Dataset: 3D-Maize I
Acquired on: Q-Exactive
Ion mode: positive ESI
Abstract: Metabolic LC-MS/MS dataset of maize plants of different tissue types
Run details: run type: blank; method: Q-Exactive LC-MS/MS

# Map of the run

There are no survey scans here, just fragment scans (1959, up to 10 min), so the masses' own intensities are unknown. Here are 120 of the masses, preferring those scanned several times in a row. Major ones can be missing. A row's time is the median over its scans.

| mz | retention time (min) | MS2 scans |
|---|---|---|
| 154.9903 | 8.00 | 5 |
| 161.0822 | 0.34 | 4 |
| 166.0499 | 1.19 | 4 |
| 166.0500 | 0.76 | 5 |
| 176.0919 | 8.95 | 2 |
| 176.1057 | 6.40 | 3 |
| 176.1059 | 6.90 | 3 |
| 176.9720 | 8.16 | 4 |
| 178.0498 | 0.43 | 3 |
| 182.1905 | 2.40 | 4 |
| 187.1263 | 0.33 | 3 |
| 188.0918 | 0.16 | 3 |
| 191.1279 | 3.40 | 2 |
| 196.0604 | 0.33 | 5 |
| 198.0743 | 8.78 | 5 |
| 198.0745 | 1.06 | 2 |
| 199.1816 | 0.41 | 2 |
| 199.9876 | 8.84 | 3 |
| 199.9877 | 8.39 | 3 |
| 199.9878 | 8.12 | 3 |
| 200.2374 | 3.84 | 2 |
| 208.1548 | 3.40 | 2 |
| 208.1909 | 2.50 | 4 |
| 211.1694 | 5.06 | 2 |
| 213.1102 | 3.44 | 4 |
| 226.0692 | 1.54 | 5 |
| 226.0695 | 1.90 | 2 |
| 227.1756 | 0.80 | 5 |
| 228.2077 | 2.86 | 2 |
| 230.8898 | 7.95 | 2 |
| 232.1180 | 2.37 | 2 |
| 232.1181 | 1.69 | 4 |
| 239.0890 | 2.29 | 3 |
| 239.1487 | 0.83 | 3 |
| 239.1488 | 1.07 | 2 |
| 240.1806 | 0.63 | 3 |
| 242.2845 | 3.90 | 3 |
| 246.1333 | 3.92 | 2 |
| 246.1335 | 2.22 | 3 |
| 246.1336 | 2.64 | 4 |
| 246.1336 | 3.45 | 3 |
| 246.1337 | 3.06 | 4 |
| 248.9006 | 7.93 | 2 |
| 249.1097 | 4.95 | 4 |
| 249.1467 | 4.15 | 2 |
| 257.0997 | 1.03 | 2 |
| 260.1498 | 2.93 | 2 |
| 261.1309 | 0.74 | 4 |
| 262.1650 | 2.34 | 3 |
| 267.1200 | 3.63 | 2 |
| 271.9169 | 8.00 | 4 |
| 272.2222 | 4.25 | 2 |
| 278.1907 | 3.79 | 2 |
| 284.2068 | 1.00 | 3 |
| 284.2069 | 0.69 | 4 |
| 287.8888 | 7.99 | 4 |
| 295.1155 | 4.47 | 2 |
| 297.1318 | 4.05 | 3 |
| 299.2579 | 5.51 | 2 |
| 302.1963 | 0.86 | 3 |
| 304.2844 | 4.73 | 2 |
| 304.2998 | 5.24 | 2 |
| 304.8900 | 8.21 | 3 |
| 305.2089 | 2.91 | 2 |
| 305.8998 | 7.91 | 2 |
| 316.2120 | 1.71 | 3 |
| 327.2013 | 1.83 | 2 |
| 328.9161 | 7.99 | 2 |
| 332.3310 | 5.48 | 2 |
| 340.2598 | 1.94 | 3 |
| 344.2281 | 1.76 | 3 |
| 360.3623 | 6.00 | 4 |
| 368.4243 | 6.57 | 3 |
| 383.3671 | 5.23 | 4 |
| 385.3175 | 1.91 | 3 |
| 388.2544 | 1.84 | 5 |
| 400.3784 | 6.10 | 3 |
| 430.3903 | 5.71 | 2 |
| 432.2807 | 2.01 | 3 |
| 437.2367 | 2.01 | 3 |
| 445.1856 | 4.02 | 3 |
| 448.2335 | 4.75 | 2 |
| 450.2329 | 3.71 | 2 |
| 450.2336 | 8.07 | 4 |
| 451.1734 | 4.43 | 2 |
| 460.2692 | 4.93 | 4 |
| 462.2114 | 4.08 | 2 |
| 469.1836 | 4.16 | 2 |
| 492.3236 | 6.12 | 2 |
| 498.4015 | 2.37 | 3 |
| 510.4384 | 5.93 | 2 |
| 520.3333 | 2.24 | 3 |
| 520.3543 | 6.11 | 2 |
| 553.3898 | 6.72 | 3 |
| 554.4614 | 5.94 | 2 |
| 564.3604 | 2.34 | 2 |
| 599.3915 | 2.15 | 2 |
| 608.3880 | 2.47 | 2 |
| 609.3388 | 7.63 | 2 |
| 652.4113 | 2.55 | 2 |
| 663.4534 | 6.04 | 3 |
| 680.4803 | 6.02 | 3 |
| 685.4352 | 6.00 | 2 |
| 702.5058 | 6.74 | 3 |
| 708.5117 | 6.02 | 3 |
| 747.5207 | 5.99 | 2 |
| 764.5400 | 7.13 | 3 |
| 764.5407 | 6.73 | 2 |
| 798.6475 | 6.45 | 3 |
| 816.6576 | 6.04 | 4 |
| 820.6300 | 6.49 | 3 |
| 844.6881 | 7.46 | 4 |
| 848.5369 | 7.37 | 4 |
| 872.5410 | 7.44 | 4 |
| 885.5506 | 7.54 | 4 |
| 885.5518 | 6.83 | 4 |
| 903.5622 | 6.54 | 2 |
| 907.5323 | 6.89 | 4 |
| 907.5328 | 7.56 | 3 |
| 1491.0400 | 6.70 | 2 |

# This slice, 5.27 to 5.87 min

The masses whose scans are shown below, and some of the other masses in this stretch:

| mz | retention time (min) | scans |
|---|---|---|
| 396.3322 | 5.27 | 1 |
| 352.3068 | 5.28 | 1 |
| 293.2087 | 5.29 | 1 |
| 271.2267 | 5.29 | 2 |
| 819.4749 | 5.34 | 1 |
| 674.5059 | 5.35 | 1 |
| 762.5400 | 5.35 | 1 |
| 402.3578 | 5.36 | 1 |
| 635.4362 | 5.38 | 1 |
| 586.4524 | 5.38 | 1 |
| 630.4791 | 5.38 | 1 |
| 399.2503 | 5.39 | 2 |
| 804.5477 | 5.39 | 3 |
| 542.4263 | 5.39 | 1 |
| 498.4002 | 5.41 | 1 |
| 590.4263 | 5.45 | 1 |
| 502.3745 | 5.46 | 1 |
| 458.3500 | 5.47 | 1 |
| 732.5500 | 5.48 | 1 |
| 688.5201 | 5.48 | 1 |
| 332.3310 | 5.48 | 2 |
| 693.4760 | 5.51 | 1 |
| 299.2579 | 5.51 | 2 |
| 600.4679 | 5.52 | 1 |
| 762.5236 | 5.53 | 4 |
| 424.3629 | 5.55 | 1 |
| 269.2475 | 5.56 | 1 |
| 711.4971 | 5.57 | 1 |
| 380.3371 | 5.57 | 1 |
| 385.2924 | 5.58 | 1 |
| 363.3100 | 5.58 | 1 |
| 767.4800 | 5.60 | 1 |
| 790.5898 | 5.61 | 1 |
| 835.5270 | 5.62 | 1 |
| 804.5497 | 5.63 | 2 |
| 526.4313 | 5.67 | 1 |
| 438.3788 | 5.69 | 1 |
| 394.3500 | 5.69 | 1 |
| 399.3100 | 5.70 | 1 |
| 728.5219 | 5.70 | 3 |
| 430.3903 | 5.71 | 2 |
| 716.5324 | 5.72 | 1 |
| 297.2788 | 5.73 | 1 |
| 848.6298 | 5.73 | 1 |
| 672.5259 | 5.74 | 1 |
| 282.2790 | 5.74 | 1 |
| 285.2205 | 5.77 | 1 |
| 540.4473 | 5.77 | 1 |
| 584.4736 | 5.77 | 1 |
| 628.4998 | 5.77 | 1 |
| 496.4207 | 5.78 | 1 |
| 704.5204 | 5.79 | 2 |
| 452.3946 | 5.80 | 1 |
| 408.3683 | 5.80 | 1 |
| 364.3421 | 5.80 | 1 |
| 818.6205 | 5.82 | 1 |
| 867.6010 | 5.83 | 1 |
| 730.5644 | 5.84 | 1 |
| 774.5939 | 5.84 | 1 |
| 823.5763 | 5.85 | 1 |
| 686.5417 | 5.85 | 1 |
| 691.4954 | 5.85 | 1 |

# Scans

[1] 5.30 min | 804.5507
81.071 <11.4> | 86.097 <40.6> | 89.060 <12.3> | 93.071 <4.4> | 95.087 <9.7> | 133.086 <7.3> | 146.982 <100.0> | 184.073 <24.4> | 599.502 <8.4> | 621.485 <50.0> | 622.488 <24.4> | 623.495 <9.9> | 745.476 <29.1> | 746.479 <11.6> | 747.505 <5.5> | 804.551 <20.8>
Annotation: A weak lead: PC 36:4, C44H80NO8P, [M+Na]+. Estimated probability 0.59.
Fragment ions: 81.071 = C6H9+; 86.097 = C5H12N+; 93.071 = C7H9+; 95.087 = C7H11+; 146.982 = C2H5NaO4P+; 745.476 = C41H71NaO8P+; 804.551 = precursor

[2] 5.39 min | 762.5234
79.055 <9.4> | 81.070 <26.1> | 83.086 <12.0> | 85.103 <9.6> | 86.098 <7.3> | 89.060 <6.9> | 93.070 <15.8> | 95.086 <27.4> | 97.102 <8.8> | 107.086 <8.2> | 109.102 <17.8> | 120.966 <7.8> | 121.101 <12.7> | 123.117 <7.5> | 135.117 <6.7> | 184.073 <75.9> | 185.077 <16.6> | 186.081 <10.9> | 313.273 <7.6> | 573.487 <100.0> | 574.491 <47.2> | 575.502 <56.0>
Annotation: Small ions: 109.102 C8H13+, 107.086 C8H11+, 97.102 C7H13+, 95.086 C7H11+, 93.070 C7H9+, 89.060 C4H9O2+, 86.098 C5H12N+, 85.103 C6H13+, 83.086 C6H11+, 81.070 C6H9+, 79.055 C6H7+. No confident formula. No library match.

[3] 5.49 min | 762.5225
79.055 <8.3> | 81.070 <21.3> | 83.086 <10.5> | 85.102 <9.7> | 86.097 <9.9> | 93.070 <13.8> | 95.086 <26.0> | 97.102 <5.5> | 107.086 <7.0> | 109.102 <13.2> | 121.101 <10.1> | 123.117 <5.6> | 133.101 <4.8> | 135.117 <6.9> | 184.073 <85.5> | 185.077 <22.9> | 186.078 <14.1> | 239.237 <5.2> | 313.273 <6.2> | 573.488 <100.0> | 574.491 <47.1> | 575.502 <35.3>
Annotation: Small ions: 121.101 C9H13+, 109.102 C8H13+, 107.086 C8H11+, 97.102 C7H13+, 95.086 C7H11+, 93.070 C7H9+, 86.097 C5H12N+, 85.102 C6H13+, 83.086 C6H11+, 81.070 C6H9+, 79.055 C6H7+. No confident formula. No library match.

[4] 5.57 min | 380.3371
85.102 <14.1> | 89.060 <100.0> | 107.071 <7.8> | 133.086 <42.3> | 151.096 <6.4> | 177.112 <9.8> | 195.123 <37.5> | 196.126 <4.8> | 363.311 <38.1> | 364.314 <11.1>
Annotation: Likely 3,6,9,12-Tetraoxatetracosan-1-ol, CCCCCCCCCCCCOCCOCCOCCOCCO or a close isomer (C20H42O5, [M+NH4]+). Estimated probability 0.82. Class: Organooxygen compounds.
Fragment ions: 85.102 = C6H13+; 107.071 = C4H11O3+; 151.096 = C6H15O4+; 195.123 = C8H19O5+; 363.311 = C20H43O5+

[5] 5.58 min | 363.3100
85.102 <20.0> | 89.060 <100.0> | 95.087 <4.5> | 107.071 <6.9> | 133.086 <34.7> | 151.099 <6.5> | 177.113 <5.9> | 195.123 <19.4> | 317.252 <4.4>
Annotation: Comes out with scan 4, and together they fit one molecule, C20H42O5, as [M+NH4]+ there and [M+H]+ here. That would make the ion C20H43O5+.
Fragment ions: 85.102 = C6H13+; 95.087 = C7H11+; 107.071 = C4H11O3+; 195.123 = C8H19O5+

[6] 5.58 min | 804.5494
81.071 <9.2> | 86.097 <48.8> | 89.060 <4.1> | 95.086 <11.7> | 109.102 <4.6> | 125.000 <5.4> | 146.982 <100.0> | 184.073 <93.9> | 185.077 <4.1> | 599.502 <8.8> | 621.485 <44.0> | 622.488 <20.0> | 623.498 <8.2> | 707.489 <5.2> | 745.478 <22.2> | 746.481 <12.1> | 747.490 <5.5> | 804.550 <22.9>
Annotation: Tentative composition C44H80NNaO8P+. Estimated probability 0.88. Class: Glycerophospholipids.
Fragment ions: 81.071 = C6H9+; 86.097 = C5H12N+; 95.086 = C7H11+; 109.102 = C8H13+; 146.982 = C2H5NaO4P+; 745.478 = C41H71NaO8P+; 746.481 = C40H70NNaO8P+; 804.550 = precursor

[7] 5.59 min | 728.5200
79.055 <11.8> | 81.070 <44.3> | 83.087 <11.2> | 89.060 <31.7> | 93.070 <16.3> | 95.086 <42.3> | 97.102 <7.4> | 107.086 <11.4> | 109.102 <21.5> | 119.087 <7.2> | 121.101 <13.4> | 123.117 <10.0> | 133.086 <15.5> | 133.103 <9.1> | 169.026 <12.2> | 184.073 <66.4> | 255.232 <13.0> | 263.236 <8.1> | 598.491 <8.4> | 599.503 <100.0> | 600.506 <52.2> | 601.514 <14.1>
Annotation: Tentative composition C40H75NO8P+. This scan alone may not settle the call. Estimated probability 0.76.
Fragment ions: 79.055 = C6H7+; 81.070 = C6H9+; 83.087 = C6H11+; 93.070 = C7H9+; 95.086 = C7H11+; 97.102 = C7H13+; 107.086 = C8H11+; 109.102 = C8H13+; 119.087 = C9H11+; 121.101 = C9H13+; 123.117 = C9H15+; 133.103 = C10H13+; 169.026 = C4H10O5P+; 184.073 = C5H15NO4P+; 255.232 = C16H31O2+; 263.236 = C18H31O+

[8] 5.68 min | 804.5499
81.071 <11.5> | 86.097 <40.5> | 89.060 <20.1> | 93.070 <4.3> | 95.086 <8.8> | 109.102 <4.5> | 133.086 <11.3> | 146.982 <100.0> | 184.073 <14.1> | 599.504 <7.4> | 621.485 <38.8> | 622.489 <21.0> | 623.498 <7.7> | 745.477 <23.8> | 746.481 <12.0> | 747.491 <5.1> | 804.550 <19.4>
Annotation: A weak lead: PC 36:4, C44H80NO8P, [M+Na]+. Estimated probability 0.59.
Fragment ions: 81.071 = C6H9+; 86.097 = C5H12N+; 93.070 = C7H9+; 95.086 = C7H11+; 109.102 = C8H13+; 146.982 = C2H5NaO4P+; 745.477 = C41H71NaO8P+; 746.481 = C40H70NNaO8P+; 747.491 = C41H73NaO8P+; 804.550 = precursor

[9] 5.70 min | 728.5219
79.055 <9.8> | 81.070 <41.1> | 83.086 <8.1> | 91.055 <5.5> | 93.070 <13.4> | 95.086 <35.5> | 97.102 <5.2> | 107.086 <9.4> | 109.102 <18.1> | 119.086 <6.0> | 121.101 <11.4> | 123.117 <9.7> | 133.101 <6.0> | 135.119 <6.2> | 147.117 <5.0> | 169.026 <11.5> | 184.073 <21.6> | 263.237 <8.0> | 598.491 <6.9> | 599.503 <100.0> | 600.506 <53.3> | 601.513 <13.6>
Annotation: Tentative composition C40H75NO8P+. Estimated probability 0.85.
Fragment ions: 79.055 = C6H7+; 81.070 = C6H9+; 83.086 = C6H11+; 91.055 = C7H7+; 93.070 = C7H9+; 95.086 = C7H11+; 97.102 = C7H13+; 107.086 = C8H11+; 109.102 = C8H13+; 119.086 = C9H11+; 121.101 = C9H13+; 123.117 = C9H15+; 133.101 = C10H13+; 135.119 = C10H15+; 147.117 = C11H15+; 169.026 = C4H10O5P+; 184.073 = C5H15NO4P+; 263.237 = C18H31O+; 599.503 = C39H67O4+

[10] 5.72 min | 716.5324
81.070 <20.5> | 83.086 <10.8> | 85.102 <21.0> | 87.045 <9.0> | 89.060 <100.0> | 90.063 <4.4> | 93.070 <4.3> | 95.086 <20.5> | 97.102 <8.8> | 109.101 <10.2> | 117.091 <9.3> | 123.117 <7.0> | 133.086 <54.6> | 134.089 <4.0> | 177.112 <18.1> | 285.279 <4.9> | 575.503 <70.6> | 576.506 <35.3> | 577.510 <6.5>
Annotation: Small ions: 109.101 C8H13+, 97.102 C7H13+, 95.086 C7H11+, 89.060 C4H9O2+, 87.045 C4H7O2+, 85.102 C6H13+, 83.086 C6H11+, 81.070 C6H9+. Commonly read as 89.060 (polyethylene glycol unit), though other structures fit. No confident formula. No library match.

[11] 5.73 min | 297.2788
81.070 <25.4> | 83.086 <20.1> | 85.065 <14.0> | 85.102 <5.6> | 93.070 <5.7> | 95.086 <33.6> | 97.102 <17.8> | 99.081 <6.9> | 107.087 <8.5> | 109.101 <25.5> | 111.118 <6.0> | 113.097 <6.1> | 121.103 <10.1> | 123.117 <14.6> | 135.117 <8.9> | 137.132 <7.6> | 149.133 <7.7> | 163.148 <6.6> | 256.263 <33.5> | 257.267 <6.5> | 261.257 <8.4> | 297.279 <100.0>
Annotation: Ion C19H37O2+, likely [M+H]+ of C19H36O2; structure open. Estimated probability 0.83.
Fragment ions: 81.070 = C6H9+; 83.086 = C6H11+; 85.065 = C5H9O+; 85.102 = C6H13+; 93.070 = C7H9+; 95.086 = C7H11+; 97.102 = C7H13+; 99.081 = C6H11O+; 107.087 = C8H11+; 109.101 = C8H13+; 111.118 = C8H15+; 113.097 = C7H13O+; 121.103 = C9H13+; 123.117 = C9H15+; 135.117 = C10H15+; 137.132 = C10H17+; 149.133 = C11H17+; 163.148 = C12H19+; 261.257 = C19H33+; 297.279 = precursor

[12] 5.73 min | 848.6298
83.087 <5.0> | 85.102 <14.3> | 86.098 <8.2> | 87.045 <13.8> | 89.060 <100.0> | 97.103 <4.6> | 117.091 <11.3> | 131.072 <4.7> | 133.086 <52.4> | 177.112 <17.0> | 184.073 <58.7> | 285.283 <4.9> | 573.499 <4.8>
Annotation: Small ions: 89.060 C4H9O2+, 87.045 C4H7O2+, 86.098 C5H12N+, 85.102 C6H13+. Commonly read as 89.060 (polyethylene glycol unit), though other structures fit. No confident formula. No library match.

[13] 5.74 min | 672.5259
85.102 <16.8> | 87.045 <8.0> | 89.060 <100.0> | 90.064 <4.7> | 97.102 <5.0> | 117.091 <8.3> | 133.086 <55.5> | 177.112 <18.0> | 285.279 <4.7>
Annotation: Ion C34H74NO11+, likely [M+NH4]+ of C34H70O11; structure open. Estimated probability 0.89. Class: Organooxygen compounds.
Ranked candidates for C34H70O11 [M+NH4]+: CCCCCCCCCCCCCCOCCOCCOCCOCCOCCOCCOCCOCCOCCOCCO (28%); CCCCCCCCCCCCC(C)OCCOCCOCCOCCOCCOCCOCCOCCOCCOCCO (in silico) (5%); other (67%)
Fragment ions: 85.102 = C6H13+; 87.045 = C4H7O2+; 89.060 = C4H9O2+; 97.102 = C7H13+; 117.091 = C6H13O2+; 133.086 = C6H13O3+; 177.112 = C8H17O4+; 285.279 = C18H37O2+

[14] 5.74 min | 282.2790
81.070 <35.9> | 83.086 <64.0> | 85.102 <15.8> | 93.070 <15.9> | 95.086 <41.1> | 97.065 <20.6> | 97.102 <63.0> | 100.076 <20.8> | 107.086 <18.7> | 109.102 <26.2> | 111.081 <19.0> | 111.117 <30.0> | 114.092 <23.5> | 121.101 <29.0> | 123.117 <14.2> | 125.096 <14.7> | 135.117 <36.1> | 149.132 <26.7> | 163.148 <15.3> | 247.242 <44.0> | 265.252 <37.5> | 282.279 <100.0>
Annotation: A weak lead: FA 18:1 amide, C18H35NO, [M+H]+. Estimated probability 0.52.
Fragment ions: 81.070 = C6H9+; 83.086 = C6H11+; 85.102 = C6H13+; 93.070 = C7H9+; 95.086 = C7H11+; 97.065 = C6H9O+; 97.102 = C7H13+; 100.076 = C5H10NO+; 107.086 = C8H11+; 109.102 = C8H13+; 111.081 = C7H11O+; 111.117 = C8H15+; 114.092 = C6H12NO+; 121.101 = C9H13+; 123.117 = C9H15+; 125.096 = C8H13O+; 135.117 = C10H15+; 149.132 = C11H17+; 247.242 = C18H31+; 265.252 = C18H33O+; 282.279 = precursor

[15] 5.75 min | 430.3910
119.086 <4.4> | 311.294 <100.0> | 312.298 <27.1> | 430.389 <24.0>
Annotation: Tentatively bis(2-hydroxyethyl)-methyl-(2-octadecanoyloxyethyl)azanium, CCCCCCCCCCCCCCCCCC(=O)OCC[N+](C)(CCO)CCO or a related isomer (C25H52NO4, [M]+). Estimated probability 0.61.
Fragment ions: 119.086 = C9H11+; 311.294 = C20H39O2+; 430.389 = precursor

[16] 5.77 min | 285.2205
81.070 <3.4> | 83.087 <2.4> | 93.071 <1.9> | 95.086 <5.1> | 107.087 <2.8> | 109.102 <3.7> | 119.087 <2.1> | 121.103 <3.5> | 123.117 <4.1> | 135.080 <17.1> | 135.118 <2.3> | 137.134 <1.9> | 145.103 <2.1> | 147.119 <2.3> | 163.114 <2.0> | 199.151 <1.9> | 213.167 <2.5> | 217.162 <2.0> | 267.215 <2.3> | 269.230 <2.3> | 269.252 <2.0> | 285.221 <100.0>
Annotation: Composition C20H29O+; not identified further. Estimated probability 1.00.
Fragment ions: 81.070 = C6H9+; 83.087 = C6H11+; 93.071 = C7H9+; 95.086 = C7H11+; 107.087 = C8H11+; 109.102 = C8H13+; 119.087 = C9H11+; 121.103 = C9H13+; 123.117 = C9H15+; 135.080 = C9H11O+; 135.118 = C10H15+; 137.134 = C10H17+; 145.103 = C11H13+; 147.119 = C11H15+; 285.221 = precursor

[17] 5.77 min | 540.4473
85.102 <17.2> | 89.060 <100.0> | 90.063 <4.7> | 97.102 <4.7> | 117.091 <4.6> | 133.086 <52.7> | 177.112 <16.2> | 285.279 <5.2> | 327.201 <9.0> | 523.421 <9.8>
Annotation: Tentatively CCCCCCCCCCCCCCOCCOCCOCCOCCOCCOCCOCCO or a related isomer (C28H58O8, [M+NH4]+). Estimated probability 0.53. Class: Organooxygen compounds.
Fragment ions: 85.102 = C6H13+; 97.102 = C7H13+; 117.091 = C6H13O2+; 285.279 = C18H37O2+; 327.201 = C14H31O8+; 523.421 = C28H59O8+

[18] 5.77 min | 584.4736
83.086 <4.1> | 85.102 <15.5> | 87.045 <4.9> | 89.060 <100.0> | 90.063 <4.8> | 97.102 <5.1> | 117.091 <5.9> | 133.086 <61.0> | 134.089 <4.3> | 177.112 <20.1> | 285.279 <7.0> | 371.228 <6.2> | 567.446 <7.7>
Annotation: Tentatively CCCCCCCCCCCCCCOCCOCCOCCOCCOCCOCCOCCOCCO or a related isomer (C30H62O9, [M+NH4]+). Estimated probability 0.65. Class: Organooxygen compounds.
Fragment ions: 83.086 = C6H11+; 85.102 = C6H13+; 87.045 = C4H7O2+; 89.060 = C4H9O2+; 97.102 = C7H13+; 117.091 = C6H13O2+; 133.086 = C6H13O3+; 177.112 = C8H17O4+; 285.279 = C18H37O2+; 371.228 = C16H35O9+; 567.446 = C30H63O9+

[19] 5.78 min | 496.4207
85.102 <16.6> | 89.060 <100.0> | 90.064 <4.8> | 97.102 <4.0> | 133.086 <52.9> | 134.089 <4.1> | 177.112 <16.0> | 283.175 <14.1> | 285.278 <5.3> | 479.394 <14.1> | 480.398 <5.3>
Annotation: Tentatively 3,6,9,12,15,18-Hexaoxadotriacontan-1-ol, CCCCCCCCCCCCCCOCCOCCOCCOCCOCCOCCO or a related isomer (C26H54O7, [M+NH4]+). Estimated probability 0.59. Class: Organooxygen compounds.
Fragment ions: 85.102 = C6H13+; 97.102 = C7H13+; 283.175 = C12H27O7+; 479.394 = C26H55O7+

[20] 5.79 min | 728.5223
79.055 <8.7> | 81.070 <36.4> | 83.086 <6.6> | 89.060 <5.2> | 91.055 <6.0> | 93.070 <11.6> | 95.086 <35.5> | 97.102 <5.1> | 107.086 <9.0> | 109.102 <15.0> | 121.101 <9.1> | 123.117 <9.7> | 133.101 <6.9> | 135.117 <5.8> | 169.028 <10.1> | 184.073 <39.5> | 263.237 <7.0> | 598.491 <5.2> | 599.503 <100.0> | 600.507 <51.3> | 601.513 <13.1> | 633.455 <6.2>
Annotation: Tentative composition C40H75NO8P+. This scan alone may not settle the call. Estimated probability 0.77.
Ranked candidates for C40H71O8P [M+NH4]+: CCCCCC=CCC=CCCCCCCCC(=O)OCC(COP(=O)(O)OC)OC(=O)CCCCCCCC=CCC=CCCCCC (10%); other (90%)
Fragment ions: 79.055 = C6H7+; 81.070 = C6H9+; 83.086 = C6H11+; 91.055 = C7H7+; 93.070 = C7H9+; 95.086 = C7H11+; 97.102 = C7H13+; 107.086 = C8H11+; 109.102 = C8H13+; 121.101 = C9H13+; 123.117 = C9H15+; 133.101 = C10H13+; 135.117 = C10H15+; 184.073 = C5H15NO4P+; 263.237 = C18H31O+; 599.503 = C39H67O4+; 633.455 = C34H66O8P+

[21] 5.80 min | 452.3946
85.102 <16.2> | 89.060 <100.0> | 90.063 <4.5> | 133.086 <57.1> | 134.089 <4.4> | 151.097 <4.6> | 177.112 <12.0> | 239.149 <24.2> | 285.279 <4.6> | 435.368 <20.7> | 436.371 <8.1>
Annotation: Tentatively CCCCCCCCCCCCCCOCCOCCOCCOCCOCCO or a related isomer (C24H50O6, [M+NH4]+). Estimated probability 0.55. Class: Organooxygen compounds.
Fragment ions: 85.102 = C6H13+; 151.097 = C6H15O4+; 239.149 = C10H23O6+; 435.368 = C24H51O6+

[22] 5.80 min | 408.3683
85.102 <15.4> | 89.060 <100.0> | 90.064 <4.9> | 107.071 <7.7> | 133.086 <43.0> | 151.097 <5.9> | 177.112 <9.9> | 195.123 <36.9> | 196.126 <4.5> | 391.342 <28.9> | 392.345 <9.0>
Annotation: Tentatively 2-[2-[2-(2-tetradecoxyethoxy)ethoxy]ethoxy]ethanol, CCCCCCCCCCCCCCOCCOCCOCCOCCO or a related isomer (C22H46O5, [M+NH4]+). Estimated probability 0.69. Class: Organooxygen compounds.
Fragment ions: 85.102 = C6H13+; 107.071 = C4H11O3+; 151.097 = C6H15O4+; 195.123 = C8H19O5+; 391.342 = C22H47O5+

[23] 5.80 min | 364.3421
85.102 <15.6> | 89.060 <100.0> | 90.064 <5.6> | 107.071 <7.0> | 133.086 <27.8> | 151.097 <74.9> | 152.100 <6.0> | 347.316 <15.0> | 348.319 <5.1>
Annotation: Tentatively 2-[2-(2-tetradecoxyethoxy)ethoxy]ethanol, CCCCCCCCCCCCCCOCCOCCOCCO or a related isomer (C20H42O4, [M+NH4]+). Estimated probability 0.61. Class: Organooxygen compounds.
Fragment ions: 85.102 = C6H13+; 107.071 = C4H11O3+; 151.097 = C6H15O4+; 347.316 = C20H43O4+

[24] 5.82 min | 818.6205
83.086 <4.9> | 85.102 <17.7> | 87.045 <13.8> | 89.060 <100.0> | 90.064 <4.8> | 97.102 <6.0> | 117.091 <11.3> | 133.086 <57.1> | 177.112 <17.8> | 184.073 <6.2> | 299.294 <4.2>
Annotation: Ion C41H88NO14+, likely [M+NH4]+ of C41H84O14; structure open. Estimated probability 0.83.
Ranked candidates for C41H84O14 [M+NH4]+: CCCCCCCCCCCCCCCOCCOCCOCCOCCOCCOCCOCCOCCOCCOCCOCCOCCOCCO (50%); other (50%)
Fragment ions: 83.086 = C6H11+; 85.102 = C6H13+; 87.045 = C4H7O2+; 89.060 = C4H9O2+; 97.102 = C7H13+; 117.091 = C6H13O2+; 133.086 = C6H13O3+; 177.112 = C8H17O4+; 299.294 = C19H39O2+

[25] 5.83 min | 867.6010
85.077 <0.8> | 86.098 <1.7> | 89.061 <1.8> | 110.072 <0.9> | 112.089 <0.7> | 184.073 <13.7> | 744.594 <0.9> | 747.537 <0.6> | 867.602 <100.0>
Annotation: Small ions: 89.061 C4H9O2+, 86.098 C5H12N+, 85.077 C4H9N2+. No confident formula. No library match.

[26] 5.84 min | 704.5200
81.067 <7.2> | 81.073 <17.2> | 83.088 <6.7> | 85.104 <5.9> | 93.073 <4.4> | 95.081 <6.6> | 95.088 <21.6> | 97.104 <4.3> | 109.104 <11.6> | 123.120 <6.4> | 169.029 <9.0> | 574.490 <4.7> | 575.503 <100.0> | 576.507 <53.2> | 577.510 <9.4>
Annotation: Likely CCCCCC=CCC=CCCCCCCCC(=O)OC(COC(=O)CCCCCCCCCCCCCCC)COP(=O)(O)OC or a close isomer (C38H71O8P, [M+NH4]+). Estimated probability 0.75. Class: Glycerophospholipids.
Ranked candidates for C38H71O8P [M+NH4]+: CCCCCC=CCC=CCCCCCCCC(=O)OC(COC(=O)CCCCCCCCCCCCCCC)COP(=O)(O)OC (42%); CCCCC=CCC=CCCCCCCCC(=O)OC(COC(=O)CCCCCCCCCCCCCCC)COP(=O)(O)OCC (5%); CCCCCC=CCC=CCCCCCCCC(=O)OC(COC(=O)CCCCCCCCCCCCCC)COP(=O)(O)OCC (4%); CCCCCCC=CCC=CCCCCCCCC(=O)OC(COC(=O)CCCCCCCCCCCCC)COP(=O)(O)OCC (4%); CCCCCCC=CCC=CCCCCCCCC(=O)OC(COC(=O)CCCCCCCCCCCCCC)COP(=O)(O)OC (4%); other (41%)
Fragment ions: 575.503 = C37H67O4+

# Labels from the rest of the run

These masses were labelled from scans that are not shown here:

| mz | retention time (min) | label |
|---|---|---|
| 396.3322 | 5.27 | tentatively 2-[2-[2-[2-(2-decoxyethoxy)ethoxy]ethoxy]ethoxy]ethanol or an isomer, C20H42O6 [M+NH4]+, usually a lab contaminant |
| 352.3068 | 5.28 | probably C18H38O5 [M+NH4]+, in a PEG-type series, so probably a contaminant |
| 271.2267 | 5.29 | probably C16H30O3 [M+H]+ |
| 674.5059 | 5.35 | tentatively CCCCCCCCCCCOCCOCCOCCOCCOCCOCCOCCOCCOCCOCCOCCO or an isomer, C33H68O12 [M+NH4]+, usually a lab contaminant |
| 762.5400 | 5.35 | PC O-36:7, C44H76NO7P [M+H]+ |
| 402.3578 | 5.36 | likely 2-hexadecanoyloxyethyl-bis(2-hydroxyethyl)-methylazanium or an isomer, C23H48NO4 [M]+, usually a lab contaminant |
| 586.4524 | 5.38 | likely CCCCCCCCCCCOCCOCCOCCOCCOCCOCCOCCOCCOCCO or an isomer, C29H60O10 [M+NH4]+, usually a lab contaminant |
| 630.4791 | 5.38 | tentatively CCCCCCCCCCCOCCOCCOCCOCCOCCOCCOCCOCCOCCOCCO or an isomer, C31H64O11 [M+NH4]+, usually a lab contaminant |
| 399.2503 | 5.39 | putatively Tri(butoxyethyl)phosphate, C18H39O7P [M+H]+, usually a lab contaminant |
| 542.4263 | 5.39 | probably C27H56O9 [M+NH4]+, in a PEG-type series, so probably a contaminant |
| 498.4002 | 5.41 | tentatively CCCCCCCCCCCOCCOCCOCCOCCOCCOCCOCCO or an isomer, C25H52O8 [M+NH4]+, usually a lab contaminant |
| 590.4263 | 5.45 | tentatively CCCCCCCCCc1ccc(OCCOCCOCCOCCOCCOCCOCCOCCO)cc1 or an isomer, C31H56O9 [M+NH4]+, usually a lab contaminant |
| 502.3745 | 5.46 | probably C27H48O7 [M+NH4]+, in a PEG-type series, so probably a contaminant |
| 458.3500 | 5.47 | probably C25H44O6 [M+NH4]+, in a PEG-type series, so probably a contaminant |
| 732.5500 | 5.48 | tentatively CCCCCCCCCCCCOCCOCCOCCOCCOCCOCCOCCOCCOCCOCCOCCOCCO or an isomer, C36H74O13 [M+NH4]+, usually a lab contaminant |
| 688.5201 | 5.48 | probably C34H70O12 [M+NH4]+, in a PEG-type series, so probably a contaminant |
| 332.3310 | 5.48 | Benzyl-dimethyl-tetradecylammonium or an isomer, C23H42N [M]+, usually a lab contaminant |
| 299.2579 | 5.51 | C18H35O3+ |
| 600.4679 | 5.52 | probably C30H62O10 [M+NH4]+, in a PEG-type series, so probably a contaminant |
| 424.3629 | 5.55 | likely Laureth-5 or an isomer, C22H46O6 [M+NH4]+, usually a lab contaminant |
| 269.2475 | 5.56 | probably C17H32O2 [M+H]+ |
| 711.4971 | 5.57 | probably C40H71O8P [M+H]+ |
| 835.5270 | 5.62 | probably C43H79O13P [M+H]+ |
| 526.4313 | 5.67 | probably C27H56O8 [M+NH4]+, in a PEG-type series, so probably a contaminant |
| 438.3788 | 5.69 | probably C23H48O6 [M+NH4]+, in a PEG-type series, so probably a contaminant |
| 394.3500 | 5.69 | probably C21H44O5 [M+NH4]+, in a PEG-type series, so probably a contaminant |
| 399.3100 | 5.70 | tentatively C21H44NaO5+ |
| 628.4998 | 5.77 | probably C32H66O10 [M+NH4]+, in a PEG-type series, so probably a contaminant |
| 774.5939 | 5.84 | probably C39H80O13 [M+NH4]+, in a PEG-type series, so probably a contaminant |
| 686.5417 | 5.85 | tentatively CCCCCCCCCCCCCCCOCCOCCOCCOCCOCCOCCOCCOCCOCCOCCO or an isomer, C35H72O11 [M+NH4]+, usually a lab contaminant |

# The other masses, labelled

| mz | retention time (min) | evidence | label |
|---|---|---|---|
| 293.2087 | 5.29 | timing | probably [M+Na]+ of the molecule that gives 271.2267 (C16H30O3) |
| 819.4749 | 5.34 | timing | probably [2M+Na]+ of the molecule that gives 399.2503 (putatively Tri(butoxyethyl)phosphate), usually a lab contaminant |
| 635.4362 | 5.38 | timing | probably [M+Na]+ of the molecule that gives 630.4791 (tentatively CCCCCCCCCCCOCCOCCOCCOCCOCCOCCOCCOCCOCCOCCO or an isomer), usually a lab contaminant |
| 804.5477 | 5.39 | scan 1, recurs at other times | tentatively PC 36:4, C44H80NO8P [M+Na]+ (perhaps background, or a peak's tail) |
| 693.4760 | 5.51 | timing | probably [M+Na]+ of the molecule that gives 688.5201 (C34H70O12), in a PEG-type series, so probably a contaminant |
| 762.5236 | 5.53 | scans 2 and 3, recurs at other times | unknown (perhaps background, or a peak's tail) |
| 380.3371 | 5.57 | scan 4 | likely 3,6,9,12-Tetraoxatetracosan-1-ol or an isomer, C20H42O5 [M+NH4]+, usually a lab contaminant |
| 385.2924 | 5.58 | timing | probably [M+Na]+ of the molecule that gives 380.3371 (likely 3,6,9,12-Tetraoxatetracosan-1-ol or an isomer), usually a lab contaminant |
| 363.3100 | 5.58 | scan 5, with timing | probably [M+H]+ of the molecule that gives 380.3371 (likely 3,6,9,12-Tetraoxatetracosan-1-ol or an isomer), usually a lab contaminant |
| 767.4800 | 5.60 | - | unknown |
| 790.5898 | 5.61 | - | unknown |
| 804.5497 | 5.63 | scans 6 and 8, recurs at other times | tentatively PC 36:4, C44H80NO8P [M+Na]+ (perhaps background, or a peak's tail) |
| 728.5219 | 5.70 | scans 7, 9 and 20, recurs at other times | tentatively C40H75NO8P+ (perhaps background, or a peak's tail) |
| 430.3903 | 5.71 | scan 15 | tentatively bis(2-hydroxyethyl)-methyl-(2-octadecanoyloxyethyl)azanium or an isomer, C25H52NO4 [M]+, usually a lab contaminant |
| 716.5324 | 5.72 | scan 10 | unknown |
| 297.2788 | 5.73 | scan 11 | probably C19H36O2 [M+H]+ |
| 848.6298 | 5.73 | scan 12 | unknown |
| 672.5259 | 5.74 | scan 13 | probably C34H70O11 [M+NH4]+, in a PEG-type series, so probably a contaminant |
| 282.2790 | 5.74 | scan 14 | tentatively FA 18:1 amide, C18H35NO [M+H]+, usually a lab contaminant |
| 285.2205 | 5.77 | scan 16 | C20H29O+ |
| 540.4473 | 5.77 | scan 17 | tentatively CCCCCCCCCCCCCCOCCOCCOCCOCCOCCOCCOCCO or an isomer, C28H58O8 [M+NH4]+, usually a lab contaminant |
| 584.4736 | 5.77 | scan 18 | tentatively CCCCCCCCCCCCCCOCCOCCOCCOCCOCCOCCOCCOCCO or an isomer, C30H62O9 [M+NH4]+, usually a lab contaminant |
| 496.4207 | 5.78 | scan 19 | tentatively 3,6,9,12,15,18-Hexaoxadotriacontan-1-ol or an isomer, C26H54O7 [M+NH4]+, usually a lab contaminant |
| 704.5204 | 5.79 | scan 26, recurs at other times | likely CCCCCC=CCC=CCCCCCCCC(=O)OC(COC(=O)CCCCCCCCCCCCCCC)COP(=O)(O)OC or an isomer, C38H71O8P [M+NH4]+ (perhaps background, or a peak's tail) |
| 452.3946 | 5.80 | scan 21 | tentatively CCCCCCCCCCCCCCOCCOCCOCCOCCOCCO or an isomer, C24H50O6 [M+NH4]+, usually a lab contaminant |
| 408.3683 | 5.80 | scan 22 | tentatively 2-[2-[2-(2-tetradecoxyethoxy)ethoxy]ethoxy]ethanol or an isomer, C22H46O5 [M+NH4]+, usually a lab contaminant |
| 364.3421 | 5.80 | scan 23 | tentatively 2-[2-(2-tetradecoxyethoxy)ethoxy]ethanol or an isomer, C20H42O4 [M+NH4]+, usually a lab contaminant |
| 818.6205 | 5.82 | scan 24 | probably C41H84O14 [M+NH4]+, in a PEG-type series, so probably a contaminant |
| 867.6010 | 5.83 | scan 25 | unknown |
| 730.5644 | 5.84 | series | likely a PEG-type polymer or detergent, in a series 44.026 Da apart in neutral mass |
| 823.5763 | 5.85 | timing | probably [M+Na]+ of the molecule that gives 818.6205 (C41H84O14), in a PEG-type series, so probably a contaminant |
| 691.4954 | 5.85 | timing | probably [M+Na]+ of the molecule that gives 686.5417 (C35H72O11), usually a lab contaminant |

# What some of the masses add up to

- At 5.29 min, 2 masses probably come from one molecule, C16H30O3: 271.2267 [M+H]+ and 293.2087 [M+Na]+.
- At 5.38 min, 2 masses probably come from one molecule, tentatively CCCCCCCCCCCOCCOCCOCCOCCOCCOCCOCCOCCOCCOCCO or an isomer (C31H64O11), usually a lab contaminant: 630.4791 [M+NH4]+ and 635.4362 [M+Na]+.
- At 5.39 min, 2 masses probably come from one molecule, putatively Tri(butoxyethyl)phosphate (C18H39O7P), usually a lab contaminant: 399.2503 [M+H]+ and 819.4749 [2M+Na]+.
- At 5.48 min, 2 masses probably come from one molecule, C34H70O12, in a PEG-type series, so probably a contaminant: 688.5201 [M+NH4]+ and 693.4760 [M+Na]+.
- At 5.57 min, 3 masses probably come from one molecule, likely 3,6,9,12-Tetraoxatetracosan-1-ol or an isomer (C20H42O5), usually a lab contaminant: 380.3371 [M+NH4]+, 363.3100 [M+H]+ and 385.2924 [M+Na]+.
- At 5.82 min, 2 masses probably come from one molecule, C41H84O14, in a PEG-type series, so probably a contaminant: 818.6205 [M+NH4]+ and 823.5763 [M+Na]+.
- At 5.85 min, 2 masses probably come from one molecule, tentatively CCCCCCCCCCCCCCCOCCOCCOCCOCCOCCOCCOCCOCCOCCOCCO or an isomer (C35H72O11), usually a lab contaminant: 686.5417 [M+NH4]+ and 691.4954 [M+Na]+.